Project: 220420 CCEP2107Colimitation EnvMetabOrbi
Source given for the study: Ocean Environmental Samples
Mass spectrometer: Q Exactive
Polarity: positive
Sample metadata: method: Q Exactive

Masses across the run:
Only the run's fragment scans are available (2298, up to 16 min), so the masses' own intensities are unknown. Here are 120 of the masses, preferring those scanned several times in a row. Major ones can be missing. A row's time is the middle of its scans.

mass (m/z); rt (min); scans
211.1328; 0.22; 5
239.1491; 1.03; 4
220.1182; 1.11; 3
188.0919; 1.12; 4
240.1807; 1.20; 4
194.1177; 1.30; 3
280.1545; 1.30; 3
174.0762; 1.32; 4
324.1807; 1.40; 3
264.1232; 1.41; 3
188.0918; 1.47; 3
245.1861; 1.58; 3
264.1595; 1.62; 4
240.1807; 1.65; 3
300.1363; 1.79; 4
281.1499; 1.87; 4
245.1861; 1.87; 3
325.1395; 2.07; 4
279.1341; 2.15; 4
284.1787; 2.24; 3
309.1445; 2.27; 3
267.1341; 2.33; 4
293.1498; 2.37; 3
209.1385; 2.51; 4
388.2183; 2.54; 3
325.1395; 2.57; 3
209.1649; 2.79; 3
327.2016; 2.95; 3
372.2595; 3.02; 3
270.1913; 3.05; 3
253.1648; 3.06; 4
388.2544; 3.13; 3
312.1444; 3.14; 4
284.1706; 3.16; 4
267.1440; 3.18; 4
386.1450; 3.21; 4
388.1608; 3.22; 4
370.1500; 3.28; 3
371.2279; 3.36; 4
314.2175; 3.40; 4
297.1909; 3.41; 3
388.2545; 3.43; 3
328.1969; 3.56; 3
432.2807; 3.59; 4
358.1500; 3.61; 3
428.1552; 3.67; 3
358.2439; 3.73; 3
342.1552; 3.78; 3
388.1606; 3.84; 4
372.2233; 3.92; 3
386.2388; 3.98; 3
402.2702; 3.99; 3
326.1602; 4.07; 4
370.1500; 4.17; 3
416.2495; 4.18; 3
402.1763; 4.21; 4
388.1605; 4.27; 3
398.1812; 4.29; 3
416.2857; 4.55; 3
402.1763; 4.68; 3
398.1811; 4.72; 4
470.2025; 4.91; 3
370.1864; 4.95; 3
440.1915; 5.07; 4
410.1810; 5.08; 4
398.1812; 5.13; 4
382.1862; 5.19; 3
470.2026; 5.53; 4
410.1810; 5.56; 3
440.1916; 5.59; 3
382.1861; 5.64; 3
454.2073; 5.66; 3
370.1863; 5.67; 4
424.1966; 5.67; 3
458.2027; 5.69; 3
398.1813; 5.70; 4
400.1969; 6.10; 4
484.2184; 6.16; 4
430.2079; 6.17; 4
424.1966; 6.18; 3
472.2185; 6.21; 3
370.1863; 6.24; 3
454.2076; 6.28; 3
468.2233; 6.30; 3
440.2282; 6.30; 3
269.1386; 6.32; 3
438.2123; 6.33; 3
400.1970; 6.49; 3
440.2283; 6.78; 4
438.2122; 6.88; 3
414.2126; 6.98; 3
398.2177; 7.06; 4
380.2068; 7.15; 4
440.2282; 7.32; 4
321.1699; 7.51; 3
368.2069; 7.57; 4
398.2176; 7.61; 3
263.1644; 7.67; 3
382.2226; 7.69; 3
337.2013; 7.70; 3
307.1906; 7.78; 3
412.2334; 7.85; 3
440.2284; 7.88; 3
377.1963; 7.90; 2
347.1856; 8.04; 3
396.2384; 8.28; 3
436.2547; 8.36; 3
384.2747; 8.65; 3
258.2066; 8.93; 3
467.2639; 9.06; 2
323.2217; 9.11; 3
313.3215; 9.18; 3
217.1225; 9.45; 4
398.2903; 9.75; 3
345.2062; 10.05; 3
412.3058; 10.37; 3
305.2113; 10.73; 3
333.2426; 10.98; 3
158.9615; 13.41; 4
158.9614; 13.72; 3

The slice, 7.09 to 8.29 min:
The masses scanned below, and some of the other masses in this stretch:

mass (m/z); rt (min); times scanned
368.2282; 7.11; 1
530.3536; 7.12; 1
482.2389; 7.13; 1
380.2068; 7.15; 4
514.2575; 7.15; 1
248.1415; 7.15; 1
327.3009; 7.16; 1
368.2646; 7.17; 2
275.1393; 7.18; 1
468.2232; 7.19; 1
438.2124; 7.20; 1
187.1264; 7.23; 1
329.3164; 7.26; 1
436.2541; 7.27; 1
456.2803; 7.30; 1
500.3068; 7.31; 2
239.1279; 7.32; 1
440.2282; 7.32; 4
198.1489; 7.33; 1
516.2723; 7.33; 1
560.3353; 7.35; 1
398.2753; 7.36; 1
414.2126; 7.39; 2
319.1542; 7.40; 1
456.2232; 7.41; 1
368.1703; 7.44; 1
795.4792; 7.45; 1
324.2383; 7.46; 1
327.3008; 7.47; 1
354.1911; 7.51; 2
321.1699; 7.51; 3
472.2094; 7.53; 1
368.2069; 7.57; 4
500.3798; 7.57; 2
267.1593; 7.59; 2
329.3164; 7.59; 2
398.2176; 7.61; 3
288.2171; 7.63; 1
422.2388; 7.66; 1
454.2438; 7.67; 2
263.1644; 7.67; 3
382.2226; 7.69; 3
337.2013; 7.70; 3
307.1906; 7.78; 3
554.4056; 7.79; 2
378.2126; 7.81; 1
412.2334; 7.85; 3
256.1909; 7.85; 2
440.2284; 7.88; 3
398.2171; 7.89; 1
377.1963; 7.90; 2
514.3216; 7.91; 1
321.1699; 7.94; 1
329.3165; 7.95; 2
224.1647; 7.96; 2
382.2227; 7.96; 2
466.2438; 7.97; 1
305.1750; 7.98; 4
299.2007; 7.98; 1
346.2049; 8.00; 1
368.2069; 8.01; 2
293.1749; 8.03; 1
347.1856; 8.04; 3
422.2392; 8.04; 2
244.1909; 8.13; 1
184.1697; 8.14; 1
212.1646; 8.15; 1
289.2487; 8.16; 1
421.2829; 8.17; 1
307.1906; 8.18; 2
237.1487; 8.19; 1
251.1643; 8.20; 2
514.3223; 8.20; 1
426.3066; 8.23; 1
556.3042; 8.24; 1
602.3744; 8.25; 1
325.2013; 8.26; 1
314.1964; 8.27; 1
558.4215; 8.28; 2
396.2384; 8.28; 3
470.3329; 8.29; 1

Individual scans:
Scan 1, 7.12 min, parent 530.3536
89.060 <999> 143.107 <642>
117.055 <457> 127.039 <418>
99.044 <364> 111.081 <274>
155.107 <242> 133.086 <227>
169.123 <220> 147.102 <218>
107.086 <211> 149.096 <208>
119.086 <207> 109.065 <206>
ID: C24H52NO11+; most likely C24H48O11 as [M+NH4]+. No structure assigned. This scan alone may not settle the call.
Peak assignments:
  89.060 = C4H9O2+
  99.044 = C5H7O2+
  107.086 = C8H11+
  109.065 = C7H9O+
  111.081 = C7H11O+
  117.055 = C5H9O3+
  119.086 = C9H11+
  127.039 = C6H7O3+
  133.086 = C6H13O3+
  143.107 = C8H15O2+
  147.102 = C7H15O3+
  149.096 = C10H13O+
  155.107 = C9H15O2+
  169.123 = C10H17O2+

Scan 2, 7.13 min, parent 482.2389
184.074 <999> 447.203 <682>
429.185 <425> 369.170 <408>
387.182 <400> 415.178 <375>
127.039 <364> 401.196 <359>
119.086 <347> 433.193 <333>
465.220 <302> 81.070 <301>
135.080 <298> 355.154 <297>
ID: Fragments with one fitting formula: 135.080 C9H11O+, 127.039 C6H7O3+, 119.086 C9H11+, 81.070 C6H9+.

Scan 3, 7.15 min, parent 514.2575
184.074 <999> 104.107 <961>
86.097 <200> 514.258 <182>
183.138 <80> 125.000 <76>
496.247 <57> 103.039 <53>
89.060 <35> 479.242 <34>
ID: Candidate ion formulas, none certain: C25H41NO8P+ 0.80. Top candidate: [M+H]+ of C25H40NO8P. If C25H41NO8P+: assigned ions: 496.247 C25H39NO7P+, 184.074 C5H15NO4P+, 183.138 C11H19O2+, 125.000 C2H6O4P+, 104.107 C5H14NO+, 103.039 C4H7O3+, 86.097 C5H12N+.

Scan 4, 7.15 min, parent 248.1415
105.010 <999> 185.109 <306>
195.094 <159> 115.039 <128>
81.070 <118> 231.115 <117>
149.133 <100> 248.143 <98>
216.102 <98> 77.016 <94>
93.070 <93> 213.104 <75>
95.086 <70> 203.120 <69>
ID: Best ion formula, uncertain: C12H23ClNO2+.
Peak assignments:
  77.016 = C3H6Cl+
  81.070 = C6H9+
  93.070 = C7H9+
  95.086 = C7H11+
  105.010 = C4H6ClO+
  149.133 = C11H17+
  185.109 = C11H18Cl+ loss of CH5NO2
  195.094 = C12H16Cl+ loss of 2 H2O + NH3
  203.120 = C11H20ClO+ loss of CH3NO
  213.104 = C12H18ClO+ loss of H2O + NH3
  231.115 = C12H20ClO2+ loss of NH3
  248.143 = C12H23ClNO2+ (precursor)

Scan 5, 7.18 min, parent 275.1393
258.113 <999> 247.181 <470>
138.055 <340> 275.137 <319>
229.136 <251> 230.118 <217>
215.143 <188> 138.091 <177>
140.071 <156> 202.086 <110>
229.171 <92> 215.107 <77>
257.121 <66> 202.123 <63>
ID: C15H19N2O3+; most likely C15H18N2O3 as [M+H]+. No structure assigned.
Peak assignments:
  138.055 = C7H8NO2+
  138.091 = C8H12NO+
  140.071 = C7H10NO2+
  202.086 = C12H12NO2+ loss of C3H7NO
  202.123 = C13H16NO+ loss of C2H3NO2
  215.107 = C14H15O2+ loss of CH4N2O
  230.118 = C14H16NO2+ loss of CH3NO
  258.113 = C15H16NO3+ loss of NH3
  275.137 = C15H19N2O3+ (precursor)

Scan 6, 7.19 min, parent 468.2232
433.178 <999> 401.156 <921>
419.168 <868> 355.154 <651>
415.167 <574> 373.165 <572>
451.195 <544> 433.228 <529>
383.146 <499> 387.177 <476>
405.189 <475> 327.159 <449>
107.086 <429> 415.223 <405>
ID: C23H34NO9+; most likely C23H30O9 as [M+NH4]+. No structure assigned.
Peak assignments:
  107.086 = C8H11+
  327.159 = C20H23O4+
  355.154 = C21H23O5+
  373.165 = C21H25O6+

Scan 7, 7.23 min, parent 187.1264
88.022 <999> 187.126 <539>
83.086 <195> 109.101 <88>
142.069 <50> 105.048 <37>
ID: [M+H]+ of C9H18N2S, probably 3-cyclohexyl-1,1-dimethylthiourea, CN(C)C(=S)NC1CCCCC1.
Candidates for C9H18N2S [M+H]+, with the chance of each:
  3-cyclohexyl-1,1-dimethylthiourea, CN(C)C(=S)NC1CCCCC1: 75%
  not listed: 25%
Peak assignments:
  83.086 = C6H11+ (piece *C1CCCCC1)
  88.022 = C3H6NS+ loss of C6H13N
  109.101 = C8H13+ loss of CH6N2S
  142.069 = C7H12NS+ loss of C2H7N
  187.126 = C9H19N2S+ (precursor)

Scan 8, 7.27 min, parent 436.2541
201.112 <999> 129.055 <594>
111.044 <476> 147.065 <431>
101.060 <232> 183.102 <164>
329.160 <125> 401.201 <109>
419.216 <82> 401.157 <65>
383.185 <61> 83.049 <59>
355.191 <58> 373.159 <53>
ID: [M+NH4]+ of C20H34O9, probably (AA-BD)2 linear, O=C(O)CCCCC(=O)OCCCCOC(=O)CCCCC(=O)OCCCCO.
Candidates for C20H34O9 [M+NH4]+, with the chance of each:
  (AA-BD)2 linear, O=C(O)CCCCC(=O)OCCCCOC(=O)CCCCC(=O)OCCCCO: 79%
  not listed: 21%
Peak assignments:
  83.049 = C5H7O+
  101.060 = C5H9O2+ (piece *CCCCC(=O)O)
  111.044 = C6H7O2+
  129.055 = C6H9O3+
  147.065 = C6H11O4+ (piece *OC(=O)CCCCC(=O)O)
  183.102 = C10H15O3+
  201.112 = C10H17O4+

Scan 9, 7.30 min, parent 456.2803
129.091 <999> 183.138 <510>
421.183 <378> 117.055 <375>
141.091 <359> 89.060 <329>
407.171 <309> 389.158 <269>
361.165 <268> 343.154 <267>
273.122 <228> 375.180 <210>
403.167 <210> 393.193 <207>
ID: Ion formula C20H42NO10+; adduct and structure open. This scan alone may not settle the call.

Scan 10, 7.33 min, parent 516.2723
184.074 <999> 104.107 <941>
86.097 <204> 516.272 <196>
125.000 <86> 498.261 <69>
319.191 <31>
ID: A weak lead: LPC 17:5;O, C25H42NO8P, [M+H]+.
Peak assignments:
  86.097 = C5H12N+
  104.107 = C5H14NO+
  125.000 = C2H6O4P+
  184.074 = C5H15NO4P+
  498.261 = C25H41NO7P+ loss of H2O
  516.272 = C25H43NO8P+ (precursor)

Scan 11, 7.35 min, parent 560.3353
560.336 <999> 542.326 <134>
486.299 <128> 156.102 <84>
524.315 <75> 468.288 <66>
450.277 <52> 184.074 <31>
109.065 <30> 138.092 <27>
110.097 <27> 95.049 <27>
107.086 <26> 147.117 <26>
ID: A weak lead: LPC 20:4;O, C28H50NO8P, [M+H]+. The call may need more than this one scan.
Peak assignments:
  95.049 = C6H7O+
  107.086 = C8H11+
  109.065 = C7H9O+
  110.097 = C7H12N+
  138.092 = C8H12NO+
  147.117 = C11H15+
  156.102 = C8H14NO2+
  184.074 = C5H15NO4P+
  450.277 = C25H41NO4P+
  468.288 = C25H43NO5P+ loss of C3H8O3
  486.299 = C25H45NO6P+ loss of C3H6O2
  524.315 = C28H47NO6P+ loss of 2 H2O
  542.326 = C28H49NO7P+ loss of H2O
  560.336 = C28H51NO8P+ (precursor)

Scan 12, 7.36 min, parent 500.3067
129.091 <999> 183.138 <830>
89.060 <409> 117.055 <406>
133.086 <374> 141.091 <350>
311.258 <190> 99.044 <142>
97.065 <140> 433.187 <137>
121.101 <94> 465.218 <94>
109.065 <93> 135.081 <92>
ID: C22H46NO11+; most likely C22H42O11 as [M+NH4]+. No structure assigned. This scan alone may not settle the call.
Peak assignments:
  89.060 = C4H9O2+
  97.065 = C6H9O+
  99.044 = C5H7O2+
  109.065 = C7H9O+
  117.055 = C5H9O3+
  121.101 = C9H13+
  129.091 = C7H13O2+
  133.086 = C6H13O3+
  135.081 = C9H11O+
  141.091 = C8H13O2+
  183.138 = C11H19O2+
  311.258 = C19H35O3+

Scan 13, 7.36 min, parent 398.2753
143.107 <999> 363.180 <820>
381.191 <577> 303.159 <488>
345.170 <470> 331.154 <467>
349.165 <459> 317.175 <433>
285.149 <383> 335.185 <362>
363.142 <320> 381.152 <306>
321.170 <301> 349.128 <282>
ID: Ion formula C18H40NO8+; adduct and structure open. This scan alone may not settle the call. Much of the strong signal is not assigned to this ion.

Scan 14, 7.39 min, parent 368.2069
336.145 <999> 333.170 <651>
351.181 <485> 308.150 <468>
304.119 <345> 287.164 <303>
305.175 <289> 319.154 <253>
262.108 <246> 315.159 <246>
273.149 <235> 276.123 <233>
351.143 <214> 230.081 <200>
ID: Ion formula C19H30NO6+; adduct and structure open.
Peak assignments:
  273.149 = C17H21O3+
  287.164 = C18H23O3+
  305.175 = C18H25O4+ loss of CH5NO2
  308.150 = C16H22NO5+ loss of C3H8O
  315.159 = C19H23O4+ loss of 2 H2O + NH3
  319.154 = C18H23O5+
  333.170 = C19H25O5+ loss of H2O + NH3
  351.181 = C19H27O6+ loss of NH3

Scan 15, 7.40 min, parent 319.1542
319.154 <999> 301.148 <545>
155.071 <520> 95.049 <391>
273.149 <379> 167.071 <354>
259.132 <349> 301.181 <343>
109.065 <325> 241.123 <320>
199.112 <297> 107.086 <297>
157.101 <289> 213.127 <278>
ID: Ion formula C18H23O5+; adduct and structure open.
Peak assignments:
  95.049 = C6H7O+
  107.086 = C8H11+
  109.065 = C7H9O+
  155.071 = C8H11O3+
  157.101 = C12H13+
  167.071 = C9H11O3+
  199.112 = C14H15O+
  213.127 = C15H17O+
  241.123 = C16H17O2+ loss of C2H6O3
  259.132 = C16H19O3+ loss of C2H4O2
  273.149 = C17H21O3+ loss of CH2O2
  319.154 = C18H23O5+ (precursor)

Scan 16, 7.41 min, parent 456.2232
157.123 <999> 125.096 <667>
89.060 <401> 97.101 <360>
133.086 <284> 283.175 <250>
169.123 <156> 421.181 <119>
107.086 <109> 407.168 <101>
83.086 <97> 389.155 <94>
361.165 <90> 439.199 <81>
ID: C22H34NO9+; most likely C22H30O9 as [M+NH4]+. No structure assigned.
Peak assignments:
  83.086 = C6H11+
  89.060 = C4H9O2+
  97.101 = C7H13+
  107.086 = C8H11+
  125.096 = C8H13O+
  133.086 = C6H13O3+
  157.123 = C9H17O2+
  169.123 = C10H17O2+
  283.175 = C12H27O7+
  361.165 = C20H25O6+

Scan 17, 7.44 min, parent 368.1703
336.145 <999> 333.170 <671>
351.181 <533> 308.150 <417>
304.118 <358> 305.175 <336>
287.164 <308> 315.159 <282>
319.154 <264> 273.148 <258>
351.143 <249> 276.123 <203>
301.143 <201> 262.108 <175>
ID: C18H26NO7+; most likely C18H25NO7 as [M+H]+. No structure assigned.
Peak assignments:
  262.108 = C14H16NO4+
  273.148 = C17H21O3+ loss of CH5NO4
  276.123 = C15H18NO4+ loss of C3H8O3
  304.118 = C16H18NO5+
  308.150 = C16H22NO5+ loss of C2H4O2
  336.145 = C17H22NO6+ loss of CH4O

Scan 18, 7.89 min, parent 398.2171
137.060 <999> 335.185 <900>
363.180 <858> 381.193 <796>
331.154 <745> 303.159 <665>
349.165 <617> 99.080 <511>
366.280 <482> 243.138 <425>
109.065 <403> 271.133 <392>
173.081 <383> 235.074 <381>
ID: C20H32NO7+; most likely C20H28O7 as [M+NH4]+. No structure assigned.
Peak assignments:
  99.080 = C6H11O+
  109.065 = C7H9O+
  137.060 = C8H9O2+
  173.081 = C8H13O4+
  271.133 = C17H19O3+
  303.159 = C18H23O4+
  331.154 = C19H23O5+
  335.185 = C19H27O5+ loss of CH5NO2
  349.165 = C19H25O6+
  363.180 = C20H27O6+ loss of H2O + NH3

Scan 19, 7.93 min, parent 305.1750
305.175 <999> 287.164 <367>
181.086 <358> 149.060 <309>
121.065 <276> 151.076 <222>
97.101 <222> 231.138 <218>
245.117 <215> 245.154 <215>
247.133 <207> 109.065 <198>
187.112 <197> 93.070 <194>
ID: Ion formula C18H25O4+; adduct and structure open.
Peak assignments:
  93.070 = C7H9+
  97.101 = C7H13+
  109.065 = C7H9O+
  121.065 = C8H9O+
  149.060 = C9H9O2+
  151.076 = C9H11O2+
  181.086 = C10H13O3+
  187.112 = C13H15O+
  231.138 = C15H19O2+ loss of C3H6O2
  245.117 = C15H17O3+ loss of C3H8O
  245.154 = C16H21O2+ loss of C2H4O2
  247.133 = C15H19O3+ loss of C3H6O
  287.164 = C18H23O3+ loss of H2O
  305.175 = C18H25O4+ (precursor)

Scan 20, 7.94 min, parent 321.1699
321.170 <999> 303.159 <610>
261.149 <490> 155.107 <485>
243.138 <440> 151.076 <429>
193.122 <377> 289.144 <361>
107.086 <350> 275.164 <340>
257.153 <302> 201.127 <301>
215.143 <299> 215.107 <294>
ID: Ion formula C18H25O5+; adduct and structure open.
Peak assignments:
  107.086 = C8H11+
  151.076 = C9H11O2+
  155.107 = C9H15O2+
  193.122 = C12H17O2+
  201.127 = C14H17O+
  215.107 = C14H15O2+
  215.143 = C15H19O+
  243.138 = C16H19O2+ loss of C2H6O3
  257.153 = C17H21O2+ loss of CH2O2 + H2O
  261.149 = C16H21O3+ loss of C2H4O2
  275.164 = C17H23O3+ loss of CH2O2
  289.144 = C17H21O4+ loss of CH4O
  303.159 = C18H23O4+ loss of H2O
  321.170 = C18H25O5+ (precursor)

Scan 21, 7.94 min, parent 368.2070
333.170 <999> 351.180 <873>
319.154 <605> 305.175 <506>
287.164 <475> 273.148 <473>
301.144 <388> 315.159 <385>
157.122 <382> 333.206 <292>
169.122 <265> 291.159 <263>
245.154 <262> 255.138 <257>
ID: Ion formula C19H30NO6+; adduct and structure open.
Peak assignments:
  157.122 = C9H17O2+
  169.122 = C10H17O2+
  245.154 = C16H21O2+
  255.138 = C17H19O2+
  273.148 = C17H21O3+
  287.164 = C18H23O3+
  291.159 = C17H23O4+ loss of C2H7NO2
  301.144 = C18H21O4+
  305.175 = C18H25O4+ loss of CH5NO2
  315.159 = C19H23O4+ loss of 2 H2O + NH3
  319.154 = C18H23O5+
  333.170 = C19H25O5+ loss of H2O + NH3
  351.180 = C19H27O6+ loss of NH3

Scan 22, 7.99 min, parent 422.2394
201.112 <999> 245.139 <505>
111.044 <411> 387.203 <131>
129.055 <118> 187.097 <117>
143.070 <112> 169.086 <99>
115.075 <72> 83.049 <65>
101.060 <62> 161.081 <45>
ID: C19H36NO9+; most likely C19H32O9 as [M+NH4]+. No structure assigned.
Peak assignments:
  83.049 = C5H7O+
  101.060 = C5H9O2+
  111.044 = C6H7O2+
  115.075 = C6H11O2+
  129.055 = C6H9O3+
  143.070 = C7H11O3+
  161.081 = C7H13O4+
  169.086 = C9H13O3+
  187.097 = C9H15O4+
  201.112 = C10H17O4+
  245.139 = C12H21O5+

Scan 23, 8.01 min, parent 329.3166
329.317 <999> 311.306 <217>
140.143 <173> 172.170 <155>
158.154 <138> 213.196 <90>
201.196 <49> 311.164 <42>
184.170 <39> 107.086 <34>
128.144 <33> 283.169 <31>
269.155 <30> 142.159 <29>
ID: C19H41N2O2+; most likely C19H40N2O2 as [M+H]+. No structure assigned.
Peak assignments:
  107.086 = C8H11+
  128.144 = C8H18N+
  140.143 = C9H18N+
  142.159 = C9H20N+
  158.154 = C9H20NO+
  172.170 = C10H22NO+
  184.170 = C11H22NO+
  201.196 = C11H25N2O+
  213.196 = C12H25N2O+
  311.306 = C19H39N2O+ loss of H2O
  329.317 = C19H41N2O2+ (precursor)

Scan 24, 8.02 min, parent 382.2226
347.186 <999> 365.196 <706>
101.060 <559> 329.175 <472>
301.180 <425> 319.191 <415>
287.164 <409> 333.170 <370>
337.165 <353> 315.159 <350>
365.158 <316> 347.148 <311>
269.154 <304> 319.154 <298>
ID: C20H32NO6+; most likely C20H28O6 as [M+NH4]+. No structure assigned.
Peak assignments:
  101.060 = C5H9O2+
  269.154 = C18H21O2+
  287.164 = C18H23O3+
  301.180 = C19H25O3+
  315.159 = C19H23O4+
  319.154 = C18H23O5+
  319.191 = C19H27O4+ loss of CH5NO2
  329.175 = C20H25O4+ loss of 2 H2O + NH3
  333.170 = C19H25O5+
  337.165 = C18H25O6+ loss of C2H7N
  347.186 = C20H27O5+ loss of H2O + NH3
  365.196 = C20H29O6+ loss of NH3

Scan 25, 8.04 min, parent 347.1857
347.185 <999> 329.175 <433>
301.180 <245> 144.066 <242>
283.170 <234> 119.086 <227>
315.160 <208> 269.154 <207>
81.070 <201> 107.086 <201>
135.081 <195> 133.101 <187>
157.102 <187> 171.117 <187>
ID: Elutes with scan 24, and together they fit one molecule, C20H28O6, as [M+NH4]+ there and [M+H-H2O]+ here. That would make the ion C20H27O5+.
Peak assignments:
  81.070 = C6H9+
  107.086 = C8H11+
  119.086 = C9H11+
  133.101 = C10H13+
  135.081 = C9H11O+
  157.102 = C12H13+
  171.117 = C13H15+
  269.154 = C18H21O2+ loss of C2H6O3
  283.170 = C19H23O2+ loss of CH2O2 + H2O
  301.180 = C19H25O3+ loss of CH2O2
  315.160 = C19H23O4+ loss of CH4O
  329.175 = C20H25O4+ loss of H2O
  347.185 = C20H27O5+ (precursor)

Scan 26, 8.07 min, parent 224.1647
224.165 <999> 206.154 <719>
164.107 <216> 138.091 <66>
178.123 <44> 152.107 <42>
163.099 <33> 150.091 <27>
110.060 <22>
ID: C13H22NO2+; most likely C13H21NO2 as [M+H]+. No structure assigned.
Peak assignments:
  138.091 = C8H12NO+ loss of C5H10O
  152.107 = C9H14NO+ loss of C4H8O
  164.107 = C10H14NO+ loss of C3H8O
  178.123 = C11H16NO+ loss of C2H6O
  206.154 = C13H20NO+ loss of H2O
  224.165 = C13H22NO2+ (precursor)

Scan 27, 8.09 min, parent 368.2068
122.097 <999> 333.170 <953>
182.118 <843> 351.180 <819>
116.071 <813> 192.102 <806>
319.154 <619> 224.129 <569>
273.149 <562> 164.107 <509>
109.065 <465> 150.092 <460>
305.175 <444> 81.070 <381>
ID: Ion formula C19H30NO6+; adduct and structure open.
Peak assignments:
  81.070 = C6H9+
  109.065 = C7H9O+
  150.092 = C9H12NO+
  164.107 = C10H14NO+
  182.118 = C10H16NO2+
  192.102 = C11H14NO2+
  224.129 = C12H18NO3+
  273.149 = C17H21O3+
  305.175 = C18H25O4+ loss of CH5NO2
  319.154 = C18H23O5+
  333.170 = C19H25O5+ loss of H2O + NH3
  351.180 = C19H27O6+ loss of NH3

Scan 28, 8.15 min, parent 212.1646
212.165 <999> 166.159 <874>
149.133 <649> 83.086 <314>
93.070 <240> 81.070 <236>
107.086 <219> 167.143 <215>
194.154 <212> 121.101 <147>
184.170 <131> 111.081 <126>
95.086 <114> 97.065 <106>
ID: Ion formula C12H22NO2+; adduct and structure open.
Peak assignments:
  81.070 = C6H9+
  83.086 = C6H11+
  93.070 = C7H9+
  95.086 = C7H11+
  97.065 = C6H9O+
  107.086 = C8H11+
  111.081 = C7H11O+
  121.101 = C9H13+ loss of C3H9NO2
  149.133 = C11H17+ loss of CH5NO2
  166.159 = C11H20N+ loss of CH2O2
  167.143 = C11H19O+ loss of CH3NO
  184.170 = C11H22NO+ loss of CO
  194.154 = C12H20NO+ loss of H2O
  212.165 = C12H22NO2+ (precursor)

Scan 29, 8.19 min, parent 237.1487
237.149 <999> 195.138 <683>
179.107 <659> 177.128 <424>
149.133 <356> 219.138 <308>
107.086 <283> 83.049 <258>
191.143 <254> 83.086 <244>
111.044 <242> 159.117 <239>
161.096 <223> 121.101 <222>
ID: C14H21O3+; most likely C14H20O3 as [M+H]+. No structure assigned.
Peak assignments:
  83.049 = C5H7O+
  83.086 = C6H11+
  107.086 = C8H11+
  111.044 = C6H7O2+
  121.101 = C9H13+
  149.133 = C11H17+ loss of C3H4O3
  159.117 = C12H15+ loss of C2H6O3
  161.096 = C11H13O+ loss of C3H8O2
  177.128 = C12H17O+ loss of C2H4O2
  179.107 = C11H15O2+ loss of C3H6O
  191.143 = C13H19O+ loss of CH2O2
  195.138 = C12H19O2+ loss of C2H2O
  219.138 = C14H19O2+ loss of H2O
  237.149 = C14H21O3+ (precursor)

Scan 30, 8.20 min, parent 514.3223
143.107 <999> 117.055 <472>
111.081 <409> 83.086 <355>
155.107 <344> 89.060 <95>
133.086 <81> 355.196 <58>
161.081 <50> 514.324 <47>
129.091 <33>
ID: C23H48NO11+; most likely C23H44O11 as [M+NH4]+. No structure assigned.
Peak assignments:
  83.086 = C6H11+
  89.060 = C4H9O2+
  111.081 = C7H11O+
  117.055 = C5H9O3+
  133.086 = C6H13O3+
  143.107 = C8H15O2+
  155.107 = C9H15O2+
  161.081 = C7H13O4+
  355.196 = C15H31O9+
  514.324 = C23H48NO11+ (precursor)

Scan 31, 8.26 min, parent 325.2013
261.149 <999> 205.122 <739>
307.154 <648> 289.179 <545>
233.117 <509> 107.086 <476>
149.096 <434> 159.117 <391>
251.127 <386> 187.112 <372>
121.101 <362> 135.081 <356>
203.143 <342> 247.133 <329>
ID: C18H29O5+; most likely C18H28O5 as [M+H]+. No structure assigned.
Peak assignments:
  107.086 = C8H11+
  121.101 = C9H13+
  135.081 = C9H11O+
  149.096 = C10H13O+
  159.117 = C12H15+
  203.143 = C14H19O+
  205.122 = C13H17O2+
  247.133 = C15H19O3+
  251.127 = C14H19O4+ loss of C4H10O
  261.149 = C16H21O3+
  289.179 = C18H25O3+ loss of 2 H2O

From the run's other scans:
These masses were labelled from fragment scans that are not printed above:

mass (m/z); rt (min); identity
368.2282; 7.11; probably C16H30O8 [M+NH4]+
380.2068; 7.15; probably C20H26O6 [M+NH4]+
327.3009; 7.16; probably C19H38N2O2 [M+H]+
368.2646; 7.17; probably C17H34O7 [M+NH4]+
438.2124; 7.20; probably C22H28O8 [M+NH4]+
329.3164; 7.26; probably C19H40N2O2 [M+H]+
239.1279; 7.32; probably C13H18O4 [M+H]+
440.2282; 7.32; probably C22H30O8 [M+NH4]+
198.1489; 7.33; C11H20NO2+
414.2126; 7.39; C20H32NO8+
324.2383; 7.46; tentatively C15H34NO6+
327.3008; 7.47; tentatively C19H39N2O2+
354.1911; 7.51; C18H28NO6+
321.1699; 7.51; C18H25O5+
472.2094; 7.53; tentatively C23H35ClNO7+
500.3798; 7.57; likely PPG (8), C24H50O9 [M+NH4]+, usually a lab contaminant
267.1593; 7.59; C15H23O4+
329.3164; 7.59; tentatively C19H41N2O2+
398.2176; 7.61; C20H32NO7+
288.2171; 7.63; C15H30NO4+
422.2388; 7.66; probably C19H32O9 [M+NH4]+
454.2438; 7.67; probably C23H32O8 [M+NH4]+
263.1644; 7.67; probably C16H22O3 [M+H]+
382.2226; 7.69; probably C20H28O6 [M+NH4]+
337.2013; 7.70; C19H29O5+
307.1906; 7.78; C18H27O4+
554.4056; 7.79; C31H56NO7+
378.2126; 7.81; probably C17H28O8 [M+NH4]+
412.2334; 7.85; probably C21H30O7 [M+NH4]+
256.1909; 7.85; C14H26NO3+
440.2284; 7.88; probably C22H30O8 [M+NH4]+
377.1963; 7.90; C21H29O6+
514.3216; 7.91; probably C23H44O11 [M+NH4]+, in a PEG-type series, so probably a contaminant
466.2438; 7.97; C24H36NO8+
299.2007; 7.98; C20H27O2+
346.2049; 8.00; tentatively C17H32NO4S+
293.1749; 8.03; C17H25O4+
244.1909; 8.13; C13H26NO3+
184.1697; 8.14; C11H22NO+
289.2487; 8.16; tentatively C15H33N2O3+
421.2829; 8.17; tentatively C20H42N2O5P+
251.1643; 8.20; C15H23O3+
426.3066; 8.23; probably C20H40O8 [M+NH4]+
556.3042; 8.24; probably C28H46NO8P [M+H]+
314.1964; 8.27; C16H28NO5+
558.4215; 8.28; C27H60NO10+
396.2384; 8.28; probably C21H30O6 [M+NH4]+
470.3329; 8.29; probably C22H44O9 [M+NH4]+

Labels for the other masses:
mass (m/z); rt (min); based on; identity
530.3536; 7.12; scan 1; probably C24H48O11 [M+NH4]+, in a PEG-type series, so probably a contaminant
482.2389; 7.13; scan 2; unknown
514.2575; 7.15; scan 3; unknown
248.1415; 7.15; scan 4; tentatively C12H23ClNO2+
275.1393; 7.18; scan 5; probably C15H18N2O3 [M+H]+
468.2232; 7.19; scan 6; probably C23H30O9 [M+NH4]+
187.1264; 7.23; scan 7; likely 3-cyclohexyl-1,1-dimethylthiourea, C9H18N2S [M+H]+
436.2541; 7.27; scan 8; likely (AA-BD)2 linear, C20H34O9 [M+NH4]+, usually a lab contaminant
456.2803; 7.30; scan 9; probably C20H42NO10+
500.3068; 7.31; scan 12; probably C22H42O11 [M+NH4]+
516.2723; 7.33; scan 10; tentatively LPC 17:5;O, C25H42NO8P [M+H]+
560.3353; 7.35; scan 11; tentatively LPC 20:4;O, C28H50NO8P [M+H]+
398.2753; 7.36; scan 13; probably C18H40NO8+ (the spectrum may be mixed), in a PEG-type series, so probably a contaminant
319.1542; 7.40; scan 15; C18H23O5+
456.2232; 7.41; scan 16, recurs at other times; probably C22H30O9 [M+NH4]+ (perhaps background, or a peak's tail)
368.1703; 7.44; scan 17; probably C18H25NO7 [M+H]+
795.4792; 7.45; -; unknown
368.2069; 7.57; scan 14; C19H30NO6+
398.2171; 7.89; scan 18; probably C20H28O7 [M+NH4]+
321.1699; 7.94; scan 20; C18H25O5+
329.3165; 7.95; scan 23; probably C19H40N2O2 [M+H]+
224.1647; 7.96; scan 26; probably C13H21NO2 [M+H]+
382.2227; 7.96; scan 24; probably C20H28O6 [M+NH4]+
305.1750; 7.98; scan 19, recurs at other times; C18H25O4+ (perhaps background, or a peak's tail)
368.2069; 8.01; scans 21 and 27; C19H30NO6+
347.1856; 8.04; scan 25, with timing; probably [M+H-H2O]+ of the molecule that gives 382.2227 (C20H28O6)
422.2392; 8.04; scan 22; probably C19H32O9 [M+NH4]+
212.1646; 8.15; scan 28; C12H22NO2+
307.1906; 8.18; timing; probably [M+H-H2O]+ of the molecule that gives 325.2013 (C18H28O5)
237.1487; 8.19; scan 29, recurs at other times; probably C14H20O3 [M+H]+ (perhaps background, or a peak's tail)
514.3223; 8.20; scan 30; probably C23H44O11 [M+NH4]+, in a PEG-type series, so probably a contaminant
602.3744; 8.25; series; probably an ethoxylated polymer, in a series 44.026 Da apart in neutral mass
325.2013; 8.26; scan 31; probably C18H28O5 [M+H]+

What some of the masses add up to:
- At 7.96 min, 2 masses probably come from one molecule, C20H28O6: 382.2227 [M+NH4]+ and 347.1856 [M+H-H2O]+.
- At 8.26 min, 2 masses probably come from one molecule, C18H28O5: 325.2013 [M+H]+ and 307.1906 [M+H-H2O]+.